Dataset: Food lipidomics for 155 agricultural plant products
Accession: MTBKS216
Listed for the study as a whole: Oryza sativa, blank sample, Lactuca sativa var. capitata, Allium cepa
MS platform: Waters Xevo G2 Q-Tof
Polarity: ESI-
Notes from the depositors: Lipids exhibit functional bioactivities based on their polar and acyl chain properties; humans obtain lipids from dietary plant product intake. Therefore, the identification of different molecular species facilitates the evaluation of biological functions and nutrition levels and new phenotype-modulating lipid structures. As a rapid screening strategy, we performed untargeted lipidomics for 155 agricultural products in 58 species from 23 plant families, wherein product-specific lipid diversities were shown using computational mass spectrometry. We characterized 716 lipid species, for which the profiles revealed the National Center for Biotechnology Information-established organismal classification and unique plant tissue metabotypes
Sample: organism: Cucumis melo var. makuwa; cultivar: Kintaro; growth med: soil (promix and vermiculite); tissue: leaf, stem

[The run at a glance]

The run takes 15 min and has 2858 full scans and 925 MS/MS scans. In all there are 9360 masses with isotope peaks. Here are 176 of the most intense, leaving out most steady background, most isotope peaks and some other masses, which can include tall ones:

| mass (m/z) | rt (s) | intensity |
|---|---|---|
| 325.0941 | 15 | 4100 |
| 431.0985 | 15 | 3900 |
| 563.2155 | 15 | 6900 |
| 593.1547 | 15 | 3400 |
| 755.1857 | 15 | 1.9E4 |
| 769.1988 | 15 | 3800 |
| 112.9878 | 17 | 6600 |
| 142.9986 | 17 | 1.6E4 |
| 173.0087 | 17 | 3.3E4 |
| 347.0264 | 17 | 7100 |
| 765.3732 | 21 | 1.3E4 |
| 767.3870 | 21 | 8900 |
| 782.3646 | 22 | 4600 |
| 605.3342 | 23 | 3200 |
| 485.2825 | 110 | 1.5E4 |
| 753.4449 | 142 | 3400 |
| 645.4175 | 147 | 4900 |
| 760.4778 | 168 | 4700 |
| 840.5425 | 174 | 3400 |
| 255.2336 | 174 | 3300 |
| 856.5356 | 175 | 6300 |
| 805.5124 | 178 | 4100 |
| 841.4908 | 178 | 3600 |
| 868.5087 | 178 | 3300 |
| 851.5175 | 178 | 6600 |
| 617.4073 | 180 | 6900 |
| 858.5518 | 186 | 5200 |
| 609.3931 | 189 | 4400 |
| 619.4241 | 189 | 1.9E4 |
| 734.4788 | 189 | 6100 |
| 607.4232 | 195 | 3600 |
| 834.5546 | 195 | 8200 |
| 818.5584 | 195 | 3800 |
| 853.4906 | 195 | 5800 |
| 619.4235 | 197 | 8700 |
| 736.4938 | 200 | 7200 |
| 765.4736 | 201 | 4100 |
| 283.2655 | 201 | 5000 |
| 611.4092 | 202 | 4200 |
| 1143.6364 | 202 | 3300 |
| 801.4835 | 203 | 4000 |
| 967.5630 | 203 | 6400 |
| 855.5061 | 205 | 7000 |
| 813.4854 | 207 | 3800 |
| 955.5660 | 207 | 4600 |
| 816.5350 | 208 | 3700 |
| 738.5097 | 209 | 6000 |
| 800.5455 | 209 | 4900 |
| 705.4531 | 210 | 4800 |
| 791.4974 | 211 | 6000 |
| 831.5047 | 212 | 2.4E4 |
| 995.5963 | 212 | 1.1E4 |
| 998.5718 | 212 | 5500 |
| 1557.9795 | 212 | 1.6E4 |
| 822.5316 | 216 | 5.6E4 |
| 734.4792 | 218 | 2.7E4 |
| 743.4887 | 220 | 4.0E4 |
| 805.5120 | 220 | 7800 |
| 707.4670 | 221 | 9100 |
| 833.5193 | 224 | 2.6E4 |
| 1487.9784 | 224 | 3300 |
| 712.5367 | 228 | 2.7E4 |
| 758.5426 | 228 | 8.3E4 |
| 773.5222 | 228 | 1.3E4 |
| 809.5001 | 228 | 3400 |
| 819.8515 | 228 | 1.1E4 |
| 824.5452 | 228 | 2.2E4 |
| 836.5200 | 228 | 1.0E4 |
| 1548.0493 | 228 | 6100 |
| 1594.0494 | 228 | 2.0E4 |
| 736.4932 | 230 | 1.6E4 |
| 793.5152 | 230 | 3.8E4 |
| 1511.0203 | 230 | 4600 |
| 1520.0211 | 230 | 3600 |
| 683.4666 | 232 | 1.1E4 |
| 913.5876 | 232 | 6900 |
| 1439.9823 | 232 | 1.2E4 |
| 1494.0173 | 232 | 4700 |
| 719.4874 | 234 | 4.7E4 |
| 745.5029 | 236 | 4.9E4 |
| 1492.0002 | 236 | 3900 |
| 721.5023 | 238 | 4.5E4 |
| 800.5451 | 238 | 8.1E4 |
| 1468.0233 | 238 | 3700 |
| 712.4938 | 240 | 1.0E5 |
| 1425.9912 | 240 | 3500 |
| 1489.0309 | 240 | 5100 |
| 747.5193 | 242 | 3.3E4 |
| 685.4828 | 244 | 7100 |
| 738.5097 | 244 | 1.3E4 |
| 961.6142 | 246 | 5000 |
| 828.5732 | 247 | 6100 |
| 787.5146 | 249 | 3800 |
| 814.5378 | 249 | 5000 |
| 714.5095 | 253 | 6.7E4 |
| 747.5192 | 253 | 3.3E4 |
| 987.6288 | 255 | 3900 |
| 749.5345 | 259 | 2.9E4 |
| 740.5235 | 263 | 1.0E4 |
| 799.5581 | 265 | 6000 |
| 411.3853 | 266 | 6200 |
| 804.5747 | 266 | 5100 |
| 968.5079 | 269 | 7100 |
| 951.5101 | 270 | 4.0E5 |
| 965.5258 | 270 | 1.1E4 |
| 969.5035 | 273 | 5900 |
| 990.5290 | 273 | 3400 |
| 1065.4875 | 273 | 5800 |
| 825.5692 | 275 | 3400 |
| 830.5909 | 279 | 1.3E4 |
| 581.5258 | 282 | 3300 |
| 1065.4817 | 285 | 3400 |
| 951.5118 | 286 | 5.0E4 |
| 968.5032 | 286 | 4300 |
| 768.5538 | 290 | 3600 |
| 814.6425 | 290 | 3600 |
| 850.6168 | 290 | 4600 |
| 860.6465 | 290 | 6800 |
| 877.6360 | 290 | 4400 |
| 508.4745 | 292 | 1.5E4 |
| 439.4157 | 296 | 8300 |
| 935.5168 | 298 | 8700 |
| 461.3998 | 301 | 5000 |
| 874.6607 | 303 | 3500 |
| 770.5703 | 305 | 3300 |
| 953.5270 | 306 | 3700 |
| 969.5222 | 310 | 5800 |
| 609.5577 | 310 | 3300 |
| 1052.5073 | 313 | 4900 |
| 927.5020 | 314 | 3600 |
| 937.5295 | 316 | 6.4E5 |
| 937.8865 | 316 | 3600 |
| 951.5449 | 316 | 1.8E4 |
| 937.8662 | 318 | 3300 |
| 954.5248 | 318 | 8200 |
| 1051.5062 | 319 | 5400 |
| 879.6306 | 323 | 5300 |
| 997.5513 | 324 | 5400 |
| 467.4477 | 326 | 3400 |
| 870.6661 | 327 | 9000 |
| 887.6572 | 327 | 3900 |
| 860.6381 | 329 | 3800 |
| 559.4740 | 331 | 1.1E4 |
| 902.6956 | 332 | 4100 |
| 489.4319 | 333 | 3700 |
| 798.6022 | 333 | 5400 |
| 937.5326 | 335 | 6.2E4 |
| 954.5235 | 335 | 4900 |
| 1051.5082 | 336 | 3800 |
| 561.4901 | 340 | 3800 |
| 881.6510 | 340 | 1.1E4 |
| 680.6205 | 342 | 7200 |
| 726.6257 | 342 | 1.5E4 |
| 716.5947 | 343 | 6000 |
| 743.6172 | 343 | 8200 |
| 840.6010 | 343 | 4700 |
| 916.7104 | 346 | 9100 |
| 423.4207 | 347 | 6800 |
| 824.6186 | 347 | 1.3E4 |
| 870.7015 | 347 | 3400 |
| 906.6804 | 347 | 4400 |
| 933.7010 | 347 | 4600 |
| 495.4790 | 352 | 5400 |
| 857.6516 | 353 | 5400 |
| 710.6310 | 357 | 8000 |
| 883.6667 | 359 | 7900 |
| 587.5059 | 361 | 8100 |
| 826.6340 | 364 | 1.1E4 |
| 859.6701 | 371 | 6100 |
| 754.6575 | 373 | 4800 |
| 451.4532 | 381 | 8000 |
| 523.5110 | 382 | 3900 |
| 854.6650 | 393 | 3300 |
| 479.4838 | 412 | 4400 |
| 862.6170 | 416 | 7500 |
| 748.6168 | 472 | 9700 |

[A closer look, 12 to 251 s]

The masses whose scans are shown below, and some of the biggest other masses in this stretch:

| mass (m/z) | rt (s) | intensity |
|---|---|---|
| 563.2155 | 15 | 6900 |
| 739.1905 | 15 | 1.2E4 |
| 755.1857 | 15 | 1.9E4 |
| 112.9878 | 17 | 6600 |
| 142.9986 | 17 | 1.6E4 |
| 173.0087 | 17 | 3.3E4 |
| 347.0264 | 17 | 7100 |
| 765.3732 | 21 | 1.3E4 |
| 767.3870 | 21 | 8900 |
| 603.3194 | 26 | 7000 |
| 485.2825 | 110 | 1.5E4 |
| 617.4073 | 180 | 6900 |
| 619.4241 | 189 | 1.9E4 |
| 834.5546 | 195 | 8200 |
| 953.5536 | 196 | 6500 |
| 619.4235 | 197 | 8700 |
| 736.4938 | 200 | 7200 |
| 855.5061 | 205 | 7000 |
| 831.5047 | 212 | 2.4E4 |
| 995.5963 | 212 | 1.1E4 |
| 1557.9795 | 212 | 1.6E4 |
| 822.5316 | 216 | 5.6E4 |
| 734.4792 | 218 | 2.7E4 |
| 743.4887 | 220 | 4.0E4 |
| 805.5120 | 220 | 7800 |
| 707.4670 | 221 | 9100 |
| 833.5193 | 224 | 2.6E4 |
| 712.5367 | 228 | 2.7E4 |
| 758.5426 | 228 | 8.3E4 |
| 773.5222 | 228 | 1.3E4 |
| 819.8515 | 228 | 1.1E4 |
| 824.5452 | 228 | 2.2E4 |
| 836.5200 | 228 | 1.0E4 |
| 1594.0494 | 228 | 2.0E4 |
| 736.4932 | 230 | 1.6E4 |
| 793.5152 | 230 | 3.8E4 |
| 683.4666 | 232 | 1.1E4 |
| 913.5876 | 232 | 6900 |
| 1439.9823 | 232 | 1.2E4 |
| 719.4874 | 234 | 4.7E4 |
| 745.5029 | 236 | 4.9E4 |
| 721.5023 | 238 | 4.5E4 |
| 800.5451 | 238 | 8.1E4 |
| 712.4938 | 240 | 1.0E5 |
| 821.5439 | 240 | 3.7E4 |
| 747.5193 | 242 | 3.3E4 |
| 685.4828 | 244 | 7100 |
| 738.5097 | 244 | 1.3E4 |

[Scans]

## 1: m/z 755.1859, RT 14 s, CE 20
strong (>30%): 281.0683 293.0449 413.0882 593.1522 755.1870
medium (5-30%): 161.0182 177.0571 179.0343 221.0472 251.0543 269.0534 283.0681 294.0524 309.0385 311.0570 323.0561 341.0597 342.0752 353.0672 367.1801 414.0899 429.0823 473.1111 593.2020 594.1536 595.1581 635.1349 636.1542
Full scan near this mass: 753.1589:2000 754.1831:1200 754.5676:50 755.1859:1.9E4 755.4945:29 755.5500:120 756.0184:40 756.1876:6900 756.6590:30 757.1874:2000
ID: Likely formula C36H36O18 ([M-H]-, ion C36H35O18-). Confidence 0.90. Likely class: Flavonoids. A better scan would help confirm this.
Peaks: m/z 177.0571 C10H9O3-; m/z 179.0343 C9H7O4-; m/z 221.0472 C11H9O5-; m/z 251.0543 C12H11O6-; m/z 269.0534 C8H13O10-; m/z 281.0683 C13H13O7-; m/z 283.0681 C9H15O10-; m/z 293.0449 C17H9O5-; m/z 309.0385 C17H9O6-; m/z 311.0570 C17H11O6-; m/z 323.0561 C18H11O6-; m/z 353.0672 C19H13O7-; m/z 413.0882 C21H17O9-; m/z 429.0823 C21H17O10-; m/z 593.1522 C27H29O15-; m/z 593.2020 C32H33O11-; m/z 635.1349 C32H27O14-; m/z 755.1870 C36H35O18- precursor
Ranked candidates for C36H36O18 [M-H]-: O=C(C=Cc1ccc(O)c(O)c1)OCC1OC(OC2C(c3c(O)cc4oc(-c5ccc(O)cc5)cc(=O)c4c3O)OC(CO)C(O)C2O)C(O)C(O)C1O (0.19); O=C(C=Cc1ccc(O)c(O)c1)OCC1OC(OC2C(c3c(O)cc(O)c4c(=O)cc(-c5ccc(O)cc5)oc34)OC(CO)C(O)C2O)C(O)C(O)C1O (in silico) (0.08); Isoorientin 2''-[p-coumaroyl-(->6)-glucoside], O=C(C=Cc1ccc(O)cc1)OCC1OC(OC2C(c3c(O)cc4oc(-c5ccc(O)c(O)c5)cc(=O)c4c3O)OC(CO)C(O)C2O)C(O)C(O)C1O (0.04); none of these (0.69)

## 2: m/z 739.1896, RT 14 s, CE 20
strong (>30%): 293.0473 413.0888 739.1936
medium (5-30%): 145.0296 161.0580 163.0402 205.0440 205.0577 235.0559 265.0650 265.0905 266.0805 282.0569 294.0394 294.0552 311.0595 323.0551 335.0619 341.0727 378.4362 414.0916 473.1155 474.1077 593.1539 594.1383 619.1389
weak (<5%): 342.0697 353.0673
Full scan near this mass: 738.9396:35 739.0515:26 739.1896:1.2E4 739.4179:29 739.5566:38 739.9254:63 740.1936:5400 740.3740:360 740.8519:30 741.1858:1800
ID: [M-H]- of C36H36O17; probably Isovitexin 2''-(6'''-p-coumaroylglucoside), O=C(C=Cc1ccc(O)cc1)OCC1OC(OC2C(c3c(O)cc4oc(-c5ccc(O)cc5)cc(=O)c4c3O)OC(CO)C(O)C2O)C(O)C(O)C1O or a near isomer. Confidence 0.85. Likely class: Flavonoids.
Peaks: m/z 145.0296 C9H5O2-; m/z 163.0402 C9H7O3-; m/z 265.0905 C10H17O8-; m/z 293.0473 C17H9O5-; m/z 311.0595 C10H15O11-; m/z 323.0551 C18H11O6-; m/z 335.0619 C12H15O11-; m/z 341.0727 C11H17O12-; m/z 353.0673 C19H13O7-; m/z 413.0888 C21H17O9-; m/z 473.1155 C16H25O16-; m/z 593.1539 C27H29O15-; m/z 739.1936 C36H35O17- precursor
Ranked candidates for C36H36O17 [M-H]-: Isovitexin 2''-(6'''-p-coumaroylglucoside), O=C(C=Cc1ccc(O)cc1)OCC1OC(OC2C(c3c(O)cc4oc(-c5ccc(O)cc5)cc(=O)c4c3O)OC(CO)C(O)C2O)C(O)C(O)C1O (0.31); none of these (0.69)

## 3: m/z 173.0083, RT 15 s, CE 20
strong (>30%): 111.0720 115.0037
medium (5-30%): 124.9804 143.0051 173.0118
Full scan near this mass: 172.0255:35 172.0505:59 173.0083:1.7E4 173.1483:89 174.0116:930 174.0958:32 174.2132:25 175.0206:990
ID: Tentative composition C6H5O6-. Some main peaks are unassigned, so the spectrum may be mixed.

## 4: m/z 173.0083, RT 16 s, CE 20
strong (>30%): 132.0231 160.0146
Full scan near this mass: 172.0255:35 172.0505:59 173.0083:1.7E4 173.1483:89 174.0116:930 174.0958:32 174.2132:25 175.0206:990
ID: Tentative composition C6H5O6-. A better scan would help confirm this. Some main peaks are unassigned, so the spectrum may be mixed.

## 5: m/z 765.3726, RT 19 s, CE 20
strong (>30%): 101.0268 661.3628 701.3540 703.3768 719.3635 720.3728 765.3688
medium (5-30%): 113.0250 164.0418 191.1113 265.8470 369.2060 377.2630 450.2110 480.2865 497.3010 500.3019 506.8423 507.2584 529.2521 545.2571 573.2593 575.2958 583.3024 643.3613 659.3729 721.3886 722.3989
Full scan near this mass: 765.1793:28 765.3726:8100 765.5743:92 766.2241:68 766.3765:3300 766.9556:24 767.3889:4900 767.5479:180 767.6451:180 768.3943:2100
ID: Neutral losses: CH2O2 to 719.3635, CH2O2 + H2O to 701.3540. Fragments with one fitting formula: 113.0250 C5H5O3-. Commonly read as 113.0250 (hexuronic acid or hexose fragment), though other structures fit.

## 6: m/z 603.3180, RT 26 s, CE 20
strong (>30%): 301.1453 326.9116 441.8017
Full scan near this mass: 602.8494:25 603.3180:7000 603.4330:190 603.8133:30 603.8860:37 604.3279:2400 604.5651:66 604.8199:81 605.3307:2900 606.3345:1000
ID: Tentative composition C33H47O10-. Some main peaks are unassigned, so the spectrum may be mixed.

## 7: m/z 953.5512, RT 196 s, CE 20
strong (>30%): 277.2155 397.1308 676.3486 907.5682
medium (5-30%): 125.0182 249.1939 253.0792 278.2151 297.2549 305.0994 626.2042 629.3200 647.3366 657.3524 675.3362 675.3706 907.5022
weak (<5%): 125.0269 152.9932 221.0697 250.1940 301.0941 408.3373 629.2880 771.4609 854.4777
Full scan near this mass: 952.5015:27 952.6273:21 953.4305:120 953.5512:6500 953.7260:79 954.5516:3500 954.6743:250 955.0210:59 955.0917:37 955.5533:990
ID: Tentative composition C47H87O15P2-. Confidence 0.59.
Peaks: m/z 221.0697 C5H19O5P2-; m/z 277.2155 C18H29O2-; m/z 907.5022 C45H81O14P2- (C2H6O lost)

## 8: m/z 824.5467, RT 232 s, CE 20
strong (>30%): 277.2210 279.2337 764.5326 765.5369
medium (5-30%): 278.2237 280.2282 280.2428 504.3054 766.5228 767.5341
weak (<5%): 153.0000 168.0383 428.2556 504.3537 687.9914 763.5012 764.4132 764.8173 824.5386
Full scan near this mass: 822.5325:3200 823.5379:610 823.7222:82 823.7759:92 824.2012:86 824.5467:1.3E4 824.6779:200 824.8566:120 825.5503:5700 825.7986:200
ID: Ion formula C45H79NO10P-; adduct and structure open.

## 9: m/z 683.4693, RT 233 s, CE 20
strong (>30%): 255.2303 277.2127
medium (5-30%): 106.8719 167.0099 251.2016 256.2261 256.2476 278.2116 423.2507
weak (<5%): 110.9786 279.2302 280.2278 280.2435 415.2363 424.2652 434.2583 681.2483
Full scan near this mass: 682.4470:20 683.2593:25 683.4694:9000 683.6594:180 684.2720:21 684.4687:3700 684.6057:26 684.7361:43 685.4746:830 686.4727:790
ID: Ion formula C38H68O8P-; adduct and structure open. A better scan would help confirm this. Some main peaks are unassigned, so the spectrum may be mixed.

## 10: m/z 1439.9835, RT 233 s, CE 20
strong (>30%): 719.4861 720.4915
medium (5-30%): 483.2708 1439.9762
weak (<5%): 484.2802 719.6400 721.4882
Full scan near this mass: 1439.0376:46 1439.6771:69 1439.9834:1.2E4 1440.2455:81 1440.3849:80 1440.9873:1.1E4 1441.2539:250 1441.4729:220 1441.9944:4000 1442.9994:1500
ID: Ion formula C76H145O20P2-; adduct and structure open. This ion alone may not settle the call. Some main peaks are unassigned, so the spectrum may be mixed.

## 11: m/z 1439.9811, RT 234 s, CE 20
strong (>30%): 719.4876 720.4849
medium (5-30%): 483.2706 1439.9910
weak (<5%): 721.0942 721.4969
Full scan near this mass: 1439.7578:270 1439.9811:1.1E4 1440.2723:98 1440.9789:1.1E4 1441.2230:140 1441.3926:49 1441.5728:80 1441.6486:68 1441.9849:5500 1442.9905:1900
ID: Ion formula C76H145O20P2-; adduct and structure open. This ion alone may not settle the call. Some main peaks are unassigned, so the spectrum may be mixed.

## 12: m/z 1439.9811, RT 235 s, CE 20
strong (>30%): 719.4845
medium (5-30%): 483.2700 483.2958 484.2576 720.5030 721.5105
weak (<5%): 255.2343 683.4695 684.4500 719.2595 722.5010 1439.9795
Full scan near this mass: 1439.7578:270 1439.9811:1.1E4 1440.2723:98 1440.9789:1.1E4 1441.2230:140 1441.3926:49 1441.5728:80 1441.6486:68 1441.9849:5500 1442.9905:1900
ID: Tentative composition C76H145O20P2-. This ion alone may not settle the call. Some main peaks are unassigned, so the spectrum may be mixed.

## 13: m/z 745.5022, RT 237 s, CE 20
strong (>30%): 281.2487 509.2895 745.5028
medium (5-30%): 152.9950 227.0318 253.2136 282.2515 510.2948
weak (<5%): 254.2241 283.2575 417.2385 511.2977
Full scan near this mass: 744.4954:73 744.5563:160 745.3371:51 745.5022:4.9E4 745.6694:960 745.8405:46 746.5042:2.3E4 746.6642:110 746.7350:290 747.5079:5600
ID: Tentative composition C40H74O10P-.
Peaks: m/z 152.9950 C3H6O5P-; m/z 227.0318 C6H12O7P-; m/z 281.2487 C18H33O2-; m/z 509.2895 C24H46O9P-; m/z 745.5028 C40H74O10P- precursor

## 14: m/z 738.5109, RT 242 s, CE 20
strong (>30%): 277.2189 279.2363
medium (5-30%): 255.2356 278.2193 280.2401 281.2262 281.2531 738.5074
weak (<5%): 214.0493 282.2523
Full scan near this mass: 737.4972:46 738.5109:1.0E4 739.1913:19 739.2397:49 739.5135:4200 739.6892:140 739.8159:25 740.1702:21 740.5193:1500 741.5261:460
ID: Ion formula C41H73NO8P-; adduct and structure open. A better scan would help confirm this. Some main peaks are unassigned, so the spectrum may be mixed.

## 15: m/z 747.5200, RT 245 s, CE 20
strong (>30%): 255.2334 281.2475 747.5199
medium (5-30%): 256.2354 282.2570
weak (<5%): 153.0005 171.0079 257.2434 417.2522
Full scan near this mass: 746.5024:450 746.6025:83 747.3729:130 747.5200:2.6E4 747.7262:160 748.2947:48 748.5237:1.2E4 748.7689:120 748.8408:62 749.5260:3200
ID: Tentative composition C40H76O10P-.
Peaks: m/z 255.2334 C16H31O2-; m/z 281.2475 C18H33O2-; m/z 747.5199 C40H76O10P- precursor

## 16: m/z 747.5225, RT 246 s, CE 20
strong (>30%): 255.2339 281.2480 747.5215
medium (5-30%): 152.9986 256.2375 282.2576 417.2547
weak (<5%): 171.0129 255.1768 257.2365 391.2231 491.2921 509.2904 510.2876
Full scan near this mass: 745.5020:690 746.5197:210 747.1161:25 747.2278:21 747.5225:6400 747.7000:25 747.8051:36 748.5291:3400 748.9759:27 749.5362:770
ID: Tentative composition C40H76O10P-.
Peaks: m/z 255.2339 C16H31O2-; m/z 281.2480 C18H33O2-; m/z 747.5215 C40H76O10P- precursor

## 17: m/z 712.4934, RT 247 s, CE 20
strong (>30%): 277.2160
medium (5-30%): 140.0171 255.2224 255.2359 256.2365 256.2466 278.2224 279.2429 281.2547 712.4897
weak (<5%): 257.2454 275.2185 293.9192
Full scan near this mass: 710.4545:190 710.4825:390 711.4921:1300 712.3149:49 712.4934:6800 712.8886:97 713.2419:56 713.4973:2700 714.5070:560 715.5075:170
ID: Likely formula C39H72NO8P ([M-H]-, ion C39H71NO8P-). Confidence 0.93. Likely class: Glycerophospholipids. A better scan would help confirm this.
Peaks: m/z 277.2160 C18H29O2-; m/z 712.4897 C39H71NO8P- precursor
Ranked candidates for C39H72NO8P [M-H]-: CCC=CCC=CCC=CCCCCCCCC(=O)OCC(O)COP(=O)(O)OCCNC(=O)CCCCCCCCCCCCCCC (0.09); none of these (0.91)

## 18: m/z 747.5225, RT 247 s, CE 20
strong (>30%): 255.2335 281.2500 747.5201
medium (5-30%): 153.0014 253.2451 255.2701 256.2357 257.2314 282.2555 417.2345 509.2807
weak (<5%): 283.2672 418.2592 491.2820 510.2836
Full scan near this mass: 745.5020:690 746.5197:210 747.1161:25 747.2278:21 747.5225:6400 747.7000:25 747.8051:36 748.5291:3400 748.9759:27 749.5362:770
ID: Tentative composition C40H76O10P-.
Peaks: m/z 255.2335 C16H31O2-; m/z 255.2701 C17H35O-; m/z 281.2500 C18H33O2-; m/z 747.5201 C40H76O10P- precursor

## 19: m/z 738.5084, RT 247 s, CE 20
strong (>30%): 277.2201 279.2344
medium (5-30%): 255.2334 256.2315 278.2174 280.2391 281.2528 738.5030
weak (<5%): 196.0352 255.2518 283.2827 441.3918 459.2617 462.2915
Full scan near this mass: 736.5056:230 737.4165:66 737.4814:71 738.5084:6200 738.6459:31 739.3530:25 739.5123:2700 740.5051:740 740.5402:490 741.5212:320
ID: A weak lead: PE 36:4, C41H74NO8P, [M-H]-. Confidence 0.51.
Peaks: m/z 255.2334 C16H31O2-; m/z 279.2344 C18H31O2-; m/z 738.5030 C41H73NO8P- precursor

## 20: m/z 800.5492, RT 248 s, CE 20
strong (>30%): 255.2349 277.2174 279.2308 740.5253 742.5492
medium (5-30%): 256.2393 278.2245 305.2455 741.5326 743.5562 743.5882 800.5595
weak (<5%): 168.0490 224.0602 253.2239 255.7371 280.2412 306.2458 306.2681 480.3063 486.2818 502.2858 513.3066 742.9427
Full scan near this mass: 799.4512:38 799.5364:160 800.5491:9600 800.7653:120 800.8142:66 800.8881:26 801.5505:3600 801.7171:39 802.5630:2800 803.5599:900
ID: [M+HCOO]- of PC 16:0_18:3, C42H78NO8P (rule-based lipid annotation). Chain lengths come from the fragments; sn-positions and double-bond positions are open.
Peaks: m/z 255.2349 C16H31O2-; m/z 277.2174 C18H29O2-; m/z 279.2308 C18H31O2-; m/z 305.2455 C20H33O2-; m/z 740.5253 C41H75NO8P- (C2H4O2 lost)

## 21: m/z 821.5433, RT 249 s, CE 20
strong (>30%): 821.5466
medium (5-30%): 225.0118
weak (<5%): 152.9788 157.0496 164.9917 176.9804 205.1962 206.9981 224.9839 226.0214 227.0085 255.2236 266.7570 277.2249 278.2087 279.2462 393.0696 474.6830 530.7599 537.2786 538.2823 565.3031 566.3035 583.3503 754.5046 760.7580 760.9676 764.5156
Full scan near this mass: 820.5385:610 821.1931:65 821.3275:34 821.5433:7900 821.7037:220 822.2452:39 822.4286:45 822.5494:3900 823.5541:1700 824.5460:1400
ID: Tentative composition C43H81O12S-.

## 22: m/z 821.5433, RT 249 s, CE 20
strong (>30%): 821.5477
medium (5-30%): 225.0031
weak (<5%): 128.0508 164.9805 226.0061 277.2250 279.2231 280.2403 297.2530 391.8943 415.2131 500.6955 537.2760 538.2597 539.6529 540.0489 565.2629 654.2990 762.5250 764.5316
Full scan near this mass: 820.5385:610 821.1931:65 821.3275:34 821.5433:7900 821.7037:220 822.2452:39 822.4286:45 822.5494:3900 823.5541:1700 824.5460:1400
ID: Ion formula C43H81O12S-; adduct and structure open. A better scan would help confirm this.

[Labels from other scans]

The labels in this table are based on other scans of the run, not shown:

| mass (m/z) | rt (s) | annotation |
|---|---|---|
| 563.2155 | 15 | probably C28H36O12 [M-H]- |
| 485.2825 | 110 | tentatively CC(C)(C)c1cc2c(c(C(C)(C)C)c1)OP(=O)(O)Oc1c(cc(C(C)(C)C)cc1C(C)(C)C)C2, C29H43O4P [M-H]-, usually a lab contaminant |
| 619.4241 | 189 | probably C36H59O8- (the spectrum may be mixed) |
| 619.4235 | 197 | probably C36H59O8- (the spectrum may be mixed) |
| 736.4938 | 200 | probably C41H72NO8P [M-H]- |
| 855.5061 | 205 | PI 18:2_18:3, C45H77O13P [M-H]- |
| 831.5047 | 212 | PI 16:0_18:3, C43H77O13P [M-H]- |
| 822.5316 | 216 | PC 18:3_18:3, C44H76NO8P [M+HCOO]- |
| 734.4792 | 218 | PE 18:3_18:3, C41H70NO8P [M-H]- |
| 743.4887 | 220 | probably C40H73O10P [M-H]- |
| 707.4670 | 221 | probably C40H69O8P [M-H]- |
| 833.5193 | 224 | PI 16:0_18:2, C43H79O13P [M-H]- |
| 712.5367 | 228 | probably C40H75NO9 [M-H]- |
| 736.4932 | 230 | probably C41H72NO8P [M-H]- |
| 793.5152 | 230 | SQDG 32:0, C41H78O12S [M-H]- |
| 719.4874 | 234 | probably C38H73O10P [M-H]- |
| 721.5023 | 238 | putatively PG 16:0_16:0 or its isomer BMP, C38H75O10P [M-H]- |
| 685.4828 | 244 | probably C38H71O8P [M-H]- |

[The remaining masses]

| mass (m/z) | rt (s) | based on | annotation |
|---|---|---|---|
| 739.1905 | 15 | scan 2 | likely Isovitexin 2''-(6'''-p-coumaroylglucoside) or an isomer, C36H36O17 [M-H]- |
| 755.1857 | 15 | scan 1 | probably C36H36O18 [M-H]- |
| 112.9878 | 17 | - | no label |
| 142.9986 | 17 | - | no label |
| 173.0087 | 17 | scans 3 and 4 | tentatively C6H5O6- (the spectrum may be mixed) |
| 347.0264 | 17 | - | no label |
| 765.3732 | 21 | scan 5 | no label |
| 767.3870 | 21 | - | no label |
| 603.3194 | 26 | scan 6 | tentatively C33H47O10- (the spectrum may be mixed) |
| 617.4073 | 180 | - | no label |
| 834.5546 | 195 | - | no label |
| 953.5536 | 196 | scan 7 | tentatively C47H87O15P2- |
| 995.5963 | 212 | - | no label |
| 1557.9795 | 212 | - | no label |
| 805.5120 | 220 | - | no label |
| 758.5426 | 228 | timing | probably [M+HCOO]- of the molecule that gives 712.5367 (C40H75NO9) |
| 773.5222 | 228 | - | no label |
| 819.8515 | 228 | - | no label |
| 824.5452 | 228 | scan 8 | probably C45H79NO10P- |
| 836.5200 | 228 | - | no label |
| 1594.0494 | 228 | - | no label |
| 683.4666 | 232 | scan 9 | probably C38H68O8P- (the spectrum may be mixed) |
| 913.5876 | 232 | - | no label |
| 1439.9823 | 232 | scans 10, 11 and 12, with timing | probably [2M-H]- of the molecule that gives 719.4874 (C38H73O10P) |
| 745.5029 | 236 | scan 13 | tentatively C40H74O10P- |
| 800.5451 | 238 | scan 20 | PC 16:0_18:3, C42H78NO8P [M+HCOO]- |
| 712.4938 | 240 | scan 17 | probably C39H72NO8P [M-H]- |
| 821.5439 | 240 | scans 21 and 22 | tentatively C43H81O12S- |
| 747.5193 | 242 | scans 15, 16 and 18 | tentatively C40H76O10P- |
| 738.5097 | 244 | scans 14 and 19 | tentatively PE 36:4, C41H74NO8P [M-H]- |

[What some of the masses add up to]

- At 228 s, 2 masses probably come from one molecule, C40H75NO9: 712.5367 [M-H]- and 758.5426 [M+HCOO]-.
- At 234 s, 2 masses probably come from one molecule, C38H73O10P: 719.4874 [M-H]- and 1439.9823 [2M-H]-.